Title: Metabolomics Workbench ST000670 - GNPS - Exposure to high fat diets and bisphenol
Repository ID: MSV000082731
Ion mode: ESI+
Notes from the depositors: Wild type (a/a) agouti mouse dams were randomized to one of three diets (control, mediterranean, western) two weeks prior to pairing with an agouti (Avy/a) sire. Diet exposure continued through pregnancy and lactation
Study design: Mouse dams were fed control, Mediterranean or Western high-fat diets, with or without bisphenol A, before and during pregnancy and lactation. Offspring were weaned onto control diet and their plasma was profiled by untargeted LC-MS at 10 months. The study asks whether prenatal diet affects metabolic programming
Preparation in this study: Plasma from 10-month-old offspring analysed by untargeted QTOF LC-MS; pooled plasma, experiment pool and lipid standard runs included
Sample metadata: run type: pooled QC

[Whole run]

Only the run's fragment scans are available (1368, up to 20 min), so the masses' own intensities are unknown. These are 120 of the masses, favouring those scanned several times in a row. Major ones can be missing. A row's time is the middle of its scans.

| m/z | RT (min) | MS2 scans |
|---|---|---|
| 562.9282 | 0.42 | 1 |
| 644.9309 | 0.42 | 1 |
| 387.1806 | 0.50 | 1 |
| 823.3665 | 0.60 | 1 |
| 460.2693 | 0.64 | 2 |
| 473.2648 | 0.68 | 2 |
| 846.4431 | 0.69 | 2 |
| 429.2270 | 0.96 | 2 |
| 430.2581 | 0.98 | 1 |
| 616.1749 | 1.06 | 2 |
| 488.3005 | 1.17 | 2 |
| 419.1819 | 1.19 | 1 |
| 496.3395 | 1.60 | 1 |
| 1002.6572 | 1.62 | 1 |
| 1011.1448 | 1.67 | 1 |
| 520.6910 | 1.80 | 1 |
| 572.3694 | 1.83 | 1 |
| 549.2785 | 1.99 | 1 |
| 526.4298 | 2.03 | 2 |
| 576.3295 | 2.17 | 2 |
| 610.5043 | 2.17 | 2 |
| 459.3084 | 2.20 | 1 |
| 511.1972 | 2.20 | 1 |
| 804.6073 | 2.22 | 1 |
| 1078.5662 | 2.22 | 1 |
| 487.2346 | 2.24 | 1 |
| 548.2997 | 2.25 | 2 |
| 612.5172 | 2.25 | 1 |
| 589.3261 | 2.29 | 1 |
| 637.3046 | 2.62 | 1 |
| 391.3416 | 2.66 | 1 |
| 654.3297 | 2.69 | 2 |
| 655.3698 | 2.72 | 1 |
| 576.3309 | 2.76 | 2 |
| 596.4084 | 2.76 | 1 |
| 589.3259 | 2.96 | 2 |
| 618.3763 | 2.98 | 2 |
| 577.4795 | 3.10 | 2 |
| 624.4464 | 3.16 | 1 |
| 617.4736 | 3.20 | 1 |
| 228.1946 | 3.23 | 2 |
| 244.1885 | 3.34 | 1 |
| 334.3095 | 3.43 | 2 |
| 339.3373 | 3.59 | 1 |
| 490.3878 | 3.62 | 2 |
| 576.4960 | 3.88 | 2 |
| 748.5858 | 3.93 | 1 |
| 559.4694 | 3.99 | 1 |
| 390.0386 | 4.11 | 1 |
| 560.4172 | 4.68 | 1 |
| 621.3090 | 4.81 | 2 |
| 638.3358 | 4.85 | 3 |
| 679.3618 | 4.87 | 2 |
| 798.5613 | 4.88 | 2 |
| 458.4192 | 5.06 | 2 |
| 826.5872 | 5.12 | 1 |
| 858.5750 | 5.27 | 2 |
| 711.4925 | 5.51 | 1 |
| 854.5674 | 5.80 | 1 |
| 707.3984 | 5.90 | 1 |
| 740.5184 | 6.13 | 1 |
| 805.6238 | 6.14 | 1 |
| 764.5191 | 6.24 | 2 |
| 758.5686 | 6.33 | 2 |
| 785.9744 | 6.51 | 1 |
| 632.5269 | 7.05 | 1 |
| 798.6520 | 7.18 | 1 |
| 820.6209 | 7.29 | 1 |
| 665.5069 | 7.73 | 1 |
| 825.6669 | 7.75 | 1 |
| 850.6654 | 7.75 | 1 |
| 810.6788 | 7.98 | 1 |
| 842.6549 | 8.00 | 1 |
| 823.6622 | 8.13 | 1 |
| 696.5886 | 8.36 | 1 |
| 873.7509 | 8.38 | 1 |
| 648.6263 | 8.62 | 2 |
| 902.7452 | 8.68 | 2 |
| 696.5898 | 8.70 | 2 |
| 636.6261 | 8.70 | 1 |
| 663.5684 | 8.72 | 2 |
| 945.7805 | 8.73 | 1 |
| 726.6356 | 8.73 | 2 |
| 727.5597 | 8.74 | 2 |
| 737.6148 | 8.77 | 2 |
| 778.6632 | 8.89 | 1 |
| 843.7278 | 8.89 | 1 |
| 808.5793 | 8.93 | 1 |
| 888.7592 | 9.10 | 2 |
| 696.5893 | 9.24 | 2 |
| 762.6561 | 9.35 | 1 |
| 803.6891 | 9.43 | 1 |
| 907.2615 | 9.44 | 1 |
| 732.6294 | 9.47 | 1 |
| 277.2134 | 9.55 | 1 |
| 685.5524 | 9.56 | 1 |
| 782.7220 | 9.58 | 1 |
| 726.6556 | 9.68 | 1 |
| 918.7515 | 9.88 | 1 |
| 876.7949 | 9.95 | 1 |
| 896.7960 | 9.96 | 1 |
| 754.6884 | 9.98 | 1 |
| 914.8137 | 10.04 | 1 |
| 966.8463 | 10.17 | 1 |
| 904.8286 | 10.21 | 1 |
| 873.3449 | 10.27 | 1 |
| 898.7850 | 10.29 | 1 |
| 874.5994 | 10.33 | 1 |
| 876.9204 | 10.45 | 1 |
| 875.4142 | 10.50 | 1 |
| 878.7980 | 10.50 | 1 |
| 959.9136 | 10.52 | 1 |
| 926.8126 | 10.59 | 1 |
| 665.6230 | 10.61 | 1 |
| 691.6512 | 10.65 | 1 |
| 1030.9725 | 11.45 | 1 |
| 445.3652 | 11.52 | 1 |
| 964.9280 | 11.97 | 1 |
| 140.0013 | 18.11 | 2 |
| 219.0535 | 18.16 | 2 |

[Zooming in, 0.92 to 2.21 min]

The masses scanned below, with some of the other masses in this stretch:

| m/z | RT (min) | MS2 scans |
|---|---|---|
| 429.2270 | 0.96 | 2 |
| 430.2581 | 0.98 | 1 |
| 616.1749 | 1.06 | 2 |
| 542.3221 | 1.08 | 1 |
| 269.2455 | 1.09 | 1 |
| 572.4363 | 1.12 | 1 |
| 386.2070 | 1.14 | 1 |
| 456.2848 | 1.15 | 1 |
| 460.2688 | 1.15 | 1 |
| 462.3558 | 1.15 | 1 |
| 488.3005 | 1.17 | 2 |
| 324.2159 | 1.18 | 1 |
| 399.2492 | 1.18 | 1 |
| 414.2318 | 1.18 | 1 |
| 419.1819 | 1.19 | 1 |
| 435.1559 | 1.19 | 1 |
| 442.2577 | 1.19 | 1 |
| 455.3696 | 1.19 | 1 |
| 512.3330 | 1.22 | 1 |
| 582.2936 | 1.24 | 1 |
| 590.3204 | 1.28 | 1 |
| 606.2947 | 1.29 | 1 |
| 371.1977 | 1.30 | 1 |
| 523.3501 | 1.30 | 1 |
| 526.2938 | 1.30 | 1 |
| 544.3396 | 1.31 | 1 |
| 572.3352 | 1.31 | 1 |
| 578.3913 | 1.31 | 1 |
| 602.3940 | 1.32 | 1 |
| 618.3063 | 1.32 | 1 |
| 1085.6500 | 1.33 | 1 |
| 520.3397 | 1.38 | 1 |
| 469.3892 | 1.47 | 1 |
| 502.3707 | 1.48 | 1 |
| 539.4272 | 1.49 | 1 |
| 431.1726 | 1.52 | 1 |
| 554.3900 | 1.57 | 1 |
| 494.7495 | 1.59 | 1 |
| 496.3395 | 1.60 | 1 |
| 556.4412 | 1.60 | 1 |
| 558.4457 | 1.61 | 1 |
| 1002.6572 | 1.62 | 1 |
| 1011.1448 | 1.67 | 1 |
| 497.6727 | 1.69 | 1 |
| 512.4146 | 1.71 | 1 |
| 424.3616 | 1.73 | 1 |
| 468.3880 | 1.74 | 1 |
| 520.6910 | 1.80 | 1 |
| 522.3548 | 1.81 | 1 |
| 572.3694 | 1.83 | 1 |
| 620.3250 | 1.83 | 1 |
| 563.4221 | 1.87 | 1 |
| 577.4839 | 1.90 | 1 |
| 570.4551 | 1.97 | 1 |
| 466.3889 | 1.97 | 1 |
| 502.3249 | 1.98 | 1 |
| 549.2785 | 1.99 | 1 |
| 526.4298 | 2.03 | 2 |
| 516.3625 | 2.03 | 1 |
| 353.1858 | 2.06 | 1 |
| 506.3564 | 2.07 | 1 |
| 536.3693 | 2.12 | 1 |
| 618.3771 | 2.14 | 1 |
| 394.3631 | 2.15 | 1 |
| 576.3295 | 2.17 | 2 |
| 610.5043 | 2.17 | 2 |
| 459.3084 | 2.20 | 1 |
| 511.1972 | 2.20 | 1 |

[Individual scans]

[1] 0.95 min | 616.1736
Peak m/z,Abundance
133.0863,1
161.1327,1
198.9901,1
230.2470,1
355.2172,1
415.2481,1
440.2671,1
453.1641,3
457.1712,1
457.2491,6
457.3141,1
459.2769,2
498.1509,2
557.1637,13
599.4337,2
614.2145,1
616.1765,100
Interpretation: Low-mass fragments fit 161.1327 C12H17+, 133.0863 C6H13O3+.

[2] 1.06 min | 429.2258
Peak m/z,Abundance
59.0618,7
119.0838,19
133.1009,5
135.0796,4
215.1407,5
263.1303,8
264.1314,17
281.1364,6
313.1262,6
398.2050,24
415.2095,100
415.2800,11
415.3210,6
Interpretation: Best ion formula, uncertain: C25H33O6+.
Peak assignments: 415.2095: C24H31O6+ | 135.0796: C9H11O+ | 133.1009: C10H13+

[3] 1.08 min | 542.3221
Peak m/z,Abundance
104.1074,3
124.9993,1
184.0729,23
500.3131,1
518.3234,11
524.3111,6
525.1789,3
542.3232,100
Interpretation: Fragments are those of a lysophosphatidylcholine. Mass fits LPC 20:5, C28H48NO7P, as [M+H]+.
Peak assignments: 542.3232: precursor | 524.3111: C28H47NO6P+ | 500.3131: C26H47NO6P+ | 184.0729: C5H15NO4P+ | 124.9993: C2H6O4P+ | 104.1074: C5H14NO+

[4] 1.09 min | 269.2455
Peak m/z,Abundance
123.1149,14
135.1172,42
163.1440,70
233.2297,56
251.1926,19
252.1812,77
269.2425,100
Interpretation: Unassigned.

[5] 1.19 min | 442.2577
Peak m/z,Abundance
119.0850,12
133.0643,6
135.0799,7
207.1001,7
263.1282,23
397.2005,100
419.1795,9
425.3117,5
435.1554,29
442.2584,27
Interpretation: Mass differences fit C2H7N to 397.2005. Low-mass fragments fit 119.0850 C9H11+.

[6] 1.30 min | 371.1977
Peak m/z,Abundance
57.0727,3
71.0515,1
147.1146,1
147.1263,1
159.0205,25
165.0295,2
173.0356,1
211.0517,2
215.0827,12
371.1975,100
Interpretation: Likely metal adduct ion.

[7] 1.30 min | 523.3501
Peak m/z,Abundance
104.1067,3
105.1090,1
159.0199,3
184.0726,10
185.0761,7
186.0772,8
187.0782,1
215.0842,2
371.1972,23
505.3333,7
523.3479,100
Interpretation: Best ion formula, uncertain: C25H52N2O7P+.

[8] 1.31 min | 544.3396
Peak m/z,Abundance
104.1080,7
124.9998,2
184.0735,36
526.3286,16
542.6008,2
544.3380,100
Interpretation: Fragments are those of a lysophosphatidylcholine. Mass fits LPC 20:4, C28H50NO7P, as [M+H]+.
Peak assignments: 544.3380: precursor | 526.3286: C28H49NO6P+ | 184.0735: C5H15NO4P+ | 124.9998: C2H6O4P+ | 104.1080: C5H14NO+

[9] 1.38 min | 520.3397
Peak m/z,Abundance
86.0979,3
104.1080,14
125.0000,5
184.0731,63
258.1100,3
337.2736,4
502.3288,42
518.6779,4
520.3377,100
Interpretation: Fragments are those of a lysophosphatidylcholine. Mass fits LPC 18:2, C26H50NO7P, as [M+H]+.
Peak assignments: 520.3377: precursor | 502.3288: C26H49NO6P+ | 337.2736: C21H37O3+ | 258.1100: C8H21NO6P+ | 184.0731: C5H15NO4P+ | 125.0000: C2H6O4P+ | 104.1080: C5H14NO+

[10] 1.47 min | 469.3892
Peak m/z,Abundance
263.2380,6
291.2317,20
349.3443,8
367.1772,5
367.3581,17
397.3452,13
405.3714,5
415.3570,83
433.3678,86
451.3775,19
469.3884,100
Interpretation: Ion formula C28H53O5+; adduct and structure open.
Peak assignments: 469.3884: precursor | 451.3775: C28H51O4+ | 433.3678: C28H49O3+ | 415.3570: C28H47O2+ | 405.3714: C27H49O2+ | 397.3452: C28H45O+ | 367.3581: C24H47O2+ | 263.2380: C18H31O+

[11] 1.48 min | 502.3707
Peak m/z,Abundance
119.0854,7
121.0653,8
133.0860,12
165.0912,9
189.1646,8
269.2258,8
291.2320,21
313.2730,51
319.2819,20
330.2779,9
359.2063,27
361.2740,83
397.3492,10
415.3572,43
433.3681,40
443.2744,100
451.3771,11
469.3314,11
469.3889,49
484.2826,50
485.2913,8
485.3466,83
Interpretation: Best ion formula, uncertain: C27H52NO7+. This scan alone may not settle the call.

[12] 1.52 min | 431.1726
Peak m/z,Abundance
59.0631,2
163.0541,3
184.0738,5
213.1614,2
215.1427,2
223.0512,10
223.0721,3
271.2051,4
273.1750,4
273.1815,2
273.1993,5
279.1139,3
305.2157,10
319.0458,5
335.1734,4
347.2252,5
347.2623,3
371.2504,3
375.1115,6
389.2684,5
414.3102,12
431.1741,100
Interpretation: Mass differences fit C4H8 to 375.1115.

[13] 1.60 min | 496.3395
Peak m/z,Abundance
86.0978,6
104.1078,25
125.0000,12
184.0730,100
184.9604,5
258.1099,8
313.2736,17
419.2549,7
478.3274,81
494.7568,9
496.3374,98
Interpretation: LPC 16:0, C24H50NO7P, [M+H]+; lysophosphatidylcholine by its class-specific fragments. Branching and the place of the chain on the backbone are not determined.
Peak assignments: 496.3374: precursor | 478.3274: C24H49NO6P+ | 419.2549: C21H40O6P+ | 313.2736: C19H37O3+ | 258.1099: C8H21NO6P+ | 184.0730: C5H15NO4P+ | 125.0000: C2H6O4P+ | 104.1078: C5H14NO+

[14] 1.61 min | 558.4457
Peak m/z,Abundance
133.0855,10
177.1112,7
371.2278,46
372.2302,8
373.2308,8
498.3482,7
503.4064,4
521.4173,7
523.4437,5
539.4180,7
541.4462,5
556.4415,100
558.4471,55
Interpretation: Likely formula C28H58O9 ([M+NH4]+, ion C28H62NO9+). What was isolated is the M+2 isotope of that ion.

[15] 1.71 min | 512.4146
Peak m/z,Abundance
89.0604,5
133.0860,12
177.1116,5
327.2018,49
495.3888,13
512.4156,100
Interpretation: Likely formula C26H54O8 ([M+NH4]+, ion C26H58NO8+).
Peak assignments: 512.4156: precursor | 495.3888: C26H55O8+ | 327.2018: C14H31O8+ | 177.1116: C8H17O4+ | 133.0860: C6H13O3+ | 89.0604: C4H9O2+
Ranked candidates for C26H54O8 [M+NH4]+: 18% Dodecylheptaglycol, CCCCCCCCCCCCOCCOCCOCCOCCOCCOCCOCCO | 7% CCCCCCCCCCC(C)OCCOCCOCCOCCOCCOCCOCCO (in silico) | 6% CCCCCCCC(CCCC)OCCOCCOCCOCCOCCOCCOCCO | 69% none of these

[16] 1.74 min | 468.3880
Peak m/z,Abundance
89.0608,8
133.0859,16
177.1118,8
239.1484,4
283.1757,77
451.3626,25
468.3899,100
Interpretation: Likely formula C24H50O7 ([M+NH4]+, ion C24H54NO7+). Class: Organooxygen compounds.
Peak assignments: 468.3899: precursor | 451.3626: C24H51O7+ | 283.1757: C12H27O7+ | 239.1484: C10H23O6+
Ranked candidates for C24H50O7 [M+NH4]+: 45% Hexaethylene glycol monododecyl ether, CCCCCCCCCCCCOCCOCCOCCOCCOCCOCCO | 4% CCCCCCCCCCC(C)OCCOCCOCCOCCOCCOCCO (in silico) | 3% CCCCCCCC(CCCC)OCCOCCOCCOCCOCCOCCO | 48% none of these

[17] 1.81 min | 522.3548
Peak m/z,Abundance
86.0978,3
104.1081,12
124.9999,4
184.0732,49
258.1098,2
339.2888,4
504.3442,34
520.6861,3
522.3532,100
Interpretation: [M+H]+ of LPC 18:1, C26H52NO7P (rule-based lipid annotation). The chain is known only by its carbons and double bonds.
Peak assignments: 522.3532: precursor | 504.3442: C26H51NO6P+ | 339.2888: C21H39O3+ | 258.1098: C8H21NO6P+ | 184.0732: C5H15NO4P+ | 124.9999: C2H6O4P+ | 104.1081: C5H14NO+

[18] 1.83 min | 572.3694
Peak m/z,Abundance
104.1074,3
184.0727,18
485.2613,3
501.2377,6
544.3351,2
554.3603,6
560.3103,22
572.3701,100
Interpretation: Lipid: LPC 22:4 (C30H54NO7P, [M+H]+). The chain is known only by its carbons and double bonds.
Peak assignments: 572.3701: precursor | 554.3603: C30H53NO6P+ | 184.0727: C5H15NO4P+ | 104.1074: C5H14NO+

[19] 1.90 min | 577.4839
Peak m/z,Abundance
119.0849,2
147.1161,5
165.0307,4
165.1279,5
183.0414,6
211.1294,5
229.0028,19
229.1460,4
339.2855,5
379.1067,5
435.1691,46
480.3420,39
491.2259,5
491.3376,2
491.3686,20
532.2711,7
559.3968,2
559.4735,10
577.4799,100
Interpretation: Mass differences fit H2O to 559.4735. Low-mass fragments fit 165.1279 C11H17O+, 147.1161 C11H15+.

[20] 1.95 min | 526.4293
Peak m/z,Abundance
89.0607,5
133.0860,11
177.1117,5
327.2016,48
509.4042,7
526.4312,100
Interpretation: Likely formula C27H56O8 ([M+NH4]+, ion C27H60NO8+). Class: Organooxygen compounds.
Peak assignments: 526.4312: precursor | 509.4042: C27H57O8+ | 327.2016: C14H31O8+

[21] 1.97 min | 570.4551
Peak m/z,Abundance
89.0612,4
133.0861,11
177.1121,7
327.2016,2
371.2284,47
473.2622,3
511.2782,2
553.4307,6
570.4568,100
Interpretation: Likely formula C29H60O9 ([M+NH4]+, ion C29H64NO9+). Class: Organooxygen compounds.
Peak assignments: 570.4568: precursor | 553.4307: C29H61O9+ | 371.2284: C16H35O9+ | 327.2016: C14H31O8+ | 177.1121: C8H17O4+ | 133.0861: C6H13O3+
Ranked candidates for C29H60O9 [M+NH4]+: 23% CCCCCCCCCCCC(C)OCCOCCOCCOCCOCCOCCOCCOCCO | 6% CCCCCCCCCCCCCOCCOCCOCCOCCOCCOCCOCCOCCO | 3% CCCCCCC(CCCCCC)OCCOCCOCCOCCOCCOCCOCCOCCO (in silico) | 68% none of these

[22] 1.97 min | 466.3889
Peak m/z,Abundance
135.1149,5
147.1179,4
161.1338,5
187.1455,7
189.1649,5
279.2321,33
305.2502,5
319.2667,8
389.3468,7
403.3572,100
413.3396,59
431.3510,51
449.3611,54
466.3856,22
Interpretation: Ion formula C28H52NO4+; adduct and structure open.
Peak assignments: 466.3856: precursor | 449.3611: C28H49O4+ | 431.3510: C28H47O3+ | 413.3396: C28H45O2+ | 403.3572: C27H47O2+ | 279.2321: C18H31O2+ | 189.1649: C14H21+ | 147.1179: C11H15+

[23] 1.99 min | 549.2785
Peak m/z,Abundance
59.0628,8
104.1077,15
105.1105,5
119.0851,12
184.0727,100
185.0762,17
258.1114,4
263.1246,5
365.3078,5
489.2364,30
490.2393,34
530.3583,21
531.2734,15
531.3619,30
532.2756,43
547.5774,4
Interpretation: Low-mass fragments fit 119.0851 C9H11+, 104.1077 C5H14NO+.

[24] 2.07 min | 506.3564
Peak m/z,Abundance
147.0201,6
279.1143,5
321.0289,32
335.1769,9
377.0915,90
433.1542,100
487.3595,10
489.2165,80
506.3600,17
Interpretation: Best ion formula, uncertain: C26H53NO6P+. Some main peaks are unassigned, so the spectrum may be mixed.

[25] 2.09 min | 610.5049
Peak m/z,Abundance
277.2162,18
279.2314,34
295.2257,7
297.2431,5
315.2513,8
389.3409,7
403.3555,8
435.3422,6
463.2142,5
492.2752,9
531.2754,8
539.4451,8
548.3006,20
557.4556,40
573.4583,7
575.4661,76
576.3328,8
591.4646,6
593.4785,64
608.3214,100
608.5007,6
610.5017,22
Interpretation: Likely formula C36H64O6 ([M+NH4]+, ion C36H68NO6+).
Peak assignments: 610.5017: precursor | 593.4785: C36H65O6+ | 575.4661: C36H63O5+ | 557.4556: C36H61O4+ | 539.4451: C36H59O3+ | 403.3555: C27H47O2+ | 389.3409: C26H45O2+ | 315.2513: C18H35O4+ | 297.2431: C18H33O3+ | 295.2257: C18H31O3+ | 279.2314: C18H31O2+ | 277.2162: C18H29O2+

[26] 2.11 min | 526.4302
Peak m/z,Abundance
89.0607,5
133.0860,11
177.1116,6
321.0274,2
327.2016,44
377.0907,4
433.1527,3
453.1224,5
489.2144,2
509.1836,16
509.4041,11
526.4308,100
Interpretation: Likely formula C27H56O8 ([M+NH4]+, ion C27H60NO8+).
Peak assignments: 526.4308: precursor | 509.4041: C27H57O8+ | 327.2016: C14H31O8+

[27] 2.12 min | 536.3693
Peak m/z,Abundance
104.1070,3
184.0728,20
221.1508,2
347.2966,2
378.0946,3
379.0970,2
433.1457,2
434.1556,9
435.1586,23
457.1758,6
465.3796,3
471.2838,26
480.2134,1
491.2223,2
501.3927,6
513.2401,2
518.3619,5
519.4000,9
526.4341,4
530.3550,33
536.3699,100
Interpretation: LPC 19:1, C27H54NO7P, [M+H]+; lysophosphatidylcholine by its class-specific fragments.
Peak assignments: 536.3699: precursor | 518.3619: C27H53NO6P+ | 184.0728: C5H15NO4P+ | 104.1070: C5H14NO+

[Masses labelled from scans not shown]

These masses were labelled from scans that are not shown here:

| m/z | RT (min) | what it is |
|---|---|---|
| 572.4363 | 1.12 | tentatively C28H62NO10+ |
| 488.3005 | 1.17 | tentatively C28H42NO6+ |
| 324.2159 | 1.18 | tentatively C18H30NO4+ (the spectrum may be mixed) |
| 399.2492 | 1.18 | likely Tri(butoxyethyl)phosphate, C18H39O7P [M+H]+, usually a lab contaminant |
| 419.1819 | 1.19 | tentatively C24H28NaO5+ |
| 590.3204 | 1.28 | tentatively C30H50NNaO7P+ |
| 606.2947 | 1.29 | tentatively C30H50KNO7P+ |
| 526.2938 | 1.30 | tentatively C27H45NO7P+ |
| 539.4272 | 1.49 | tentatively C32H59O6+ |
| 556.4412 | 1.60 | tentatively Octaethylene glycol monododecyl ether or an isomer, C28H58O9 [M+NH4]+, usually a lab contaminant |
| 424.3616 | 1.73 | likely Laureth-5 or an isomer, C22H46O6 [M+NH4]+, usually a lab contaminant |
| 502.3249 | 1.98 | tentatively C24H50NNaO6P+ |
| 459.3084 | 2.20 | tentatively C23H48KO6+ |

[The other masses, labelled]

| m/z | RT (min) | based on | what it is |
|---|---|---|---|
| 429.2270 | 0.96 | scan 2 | tentatively C25H33O6+ |
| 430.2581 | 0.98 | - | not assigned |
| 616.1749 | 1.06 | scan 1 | not assigned |
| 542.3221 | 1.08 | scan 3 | LPC 20:5, C28H48NO7P [M+H]+ |
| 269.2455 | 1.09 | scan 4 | not assigned |
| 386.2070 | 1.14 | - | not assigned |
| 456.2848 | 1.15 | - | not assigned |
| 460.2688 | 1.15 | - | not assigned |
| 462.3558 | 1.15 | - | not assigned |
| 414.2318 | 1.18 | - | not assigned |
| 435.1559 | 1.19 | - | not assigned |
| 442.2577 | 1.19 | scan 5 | not assigned |
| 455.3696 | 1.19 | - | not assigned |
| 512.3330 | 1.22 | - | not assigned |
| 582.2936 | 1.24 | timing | probably [M+K]+ of the molecule that gives 544.3396 (LPC 20:4) |
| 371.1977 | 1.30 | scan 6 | probably a metal adduct ion |
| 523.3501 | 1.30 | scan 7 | tentatively C25H52N2O7P+ |
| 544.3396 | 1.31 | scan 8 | LPC 20:4, C28H50NO7P [M+H]+ |
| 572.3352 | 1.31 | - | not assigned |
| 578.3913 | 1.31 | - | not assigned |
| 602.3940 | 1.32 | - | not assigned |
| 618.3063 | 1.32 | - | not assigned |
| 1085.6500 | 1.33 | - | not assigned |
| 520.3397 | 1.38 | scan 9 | LPC 18:2, C26H50NO7P [M+H]+ |
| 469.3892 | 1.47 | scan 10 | C28H53O5+ |
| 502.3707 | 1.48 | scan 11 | tentatively C27H52NO7+ |
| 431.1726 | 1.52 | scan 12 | not assigned |
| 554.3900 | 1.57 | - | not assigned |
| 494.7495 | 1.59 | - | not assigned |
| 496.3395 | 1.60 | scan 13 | LPC 16:0, C24H50NO7P [M+H]+ |
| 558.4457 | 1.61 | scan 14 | perhaps an isotope peak of C28H62NO9+ |
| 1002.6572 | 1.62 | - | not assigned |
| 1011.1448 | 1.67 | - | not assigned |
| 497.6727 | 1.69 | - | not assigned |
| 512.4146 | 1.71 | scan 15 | probably C26H54O8 [M+NH4]+, in a PEG-type series, so probably a contaminant |
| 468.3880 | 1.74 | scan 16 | probably C24H50O7 [M+NH4]+, in a PEG-type series, so probably a contaminant |
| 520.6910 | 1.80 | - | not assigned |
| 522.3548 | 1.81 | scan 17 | LPC 18:1, C26H52NO7P [M+H]+ |
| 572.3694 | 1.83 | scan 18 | LPC 22:4, C30H54NO7P [M+H]+ |
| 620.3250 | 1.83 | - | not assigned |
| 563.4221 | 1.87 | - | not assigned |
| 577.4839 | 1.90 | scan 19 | not assigned |
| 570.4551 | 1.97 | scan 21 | probably C29H60O9 [M+NH4]+ |
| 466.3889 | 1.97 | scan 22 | C28H52NO4+ |
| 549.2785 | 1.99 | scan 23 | not assigned |
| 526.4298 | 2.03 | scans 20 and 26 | probably C27H56O8 [M+NH4]+ |
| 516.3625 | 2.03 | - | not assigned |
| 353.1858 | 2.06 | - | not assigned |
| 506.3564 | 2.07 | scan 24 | tentatively C26H53NO6P+ (the spectrum may be mixed) |
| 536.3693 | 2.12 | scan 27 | LPC 19:1, C27H54NO7P [M+H]+ |
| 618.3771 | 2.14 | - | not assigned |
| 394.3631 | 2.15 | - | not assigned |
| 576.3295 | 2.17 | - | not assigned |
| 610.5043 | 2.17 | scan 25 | probably C36H64O6 [M+NH4]+ |
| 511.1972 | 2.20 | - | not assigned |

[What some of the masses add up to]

- At 1.31 min, 2 masses probably come from one molecule, LPC 20:4 (C28H50NO7P): 544.3396 [M+H]+ and 582.2936 [M+K]+.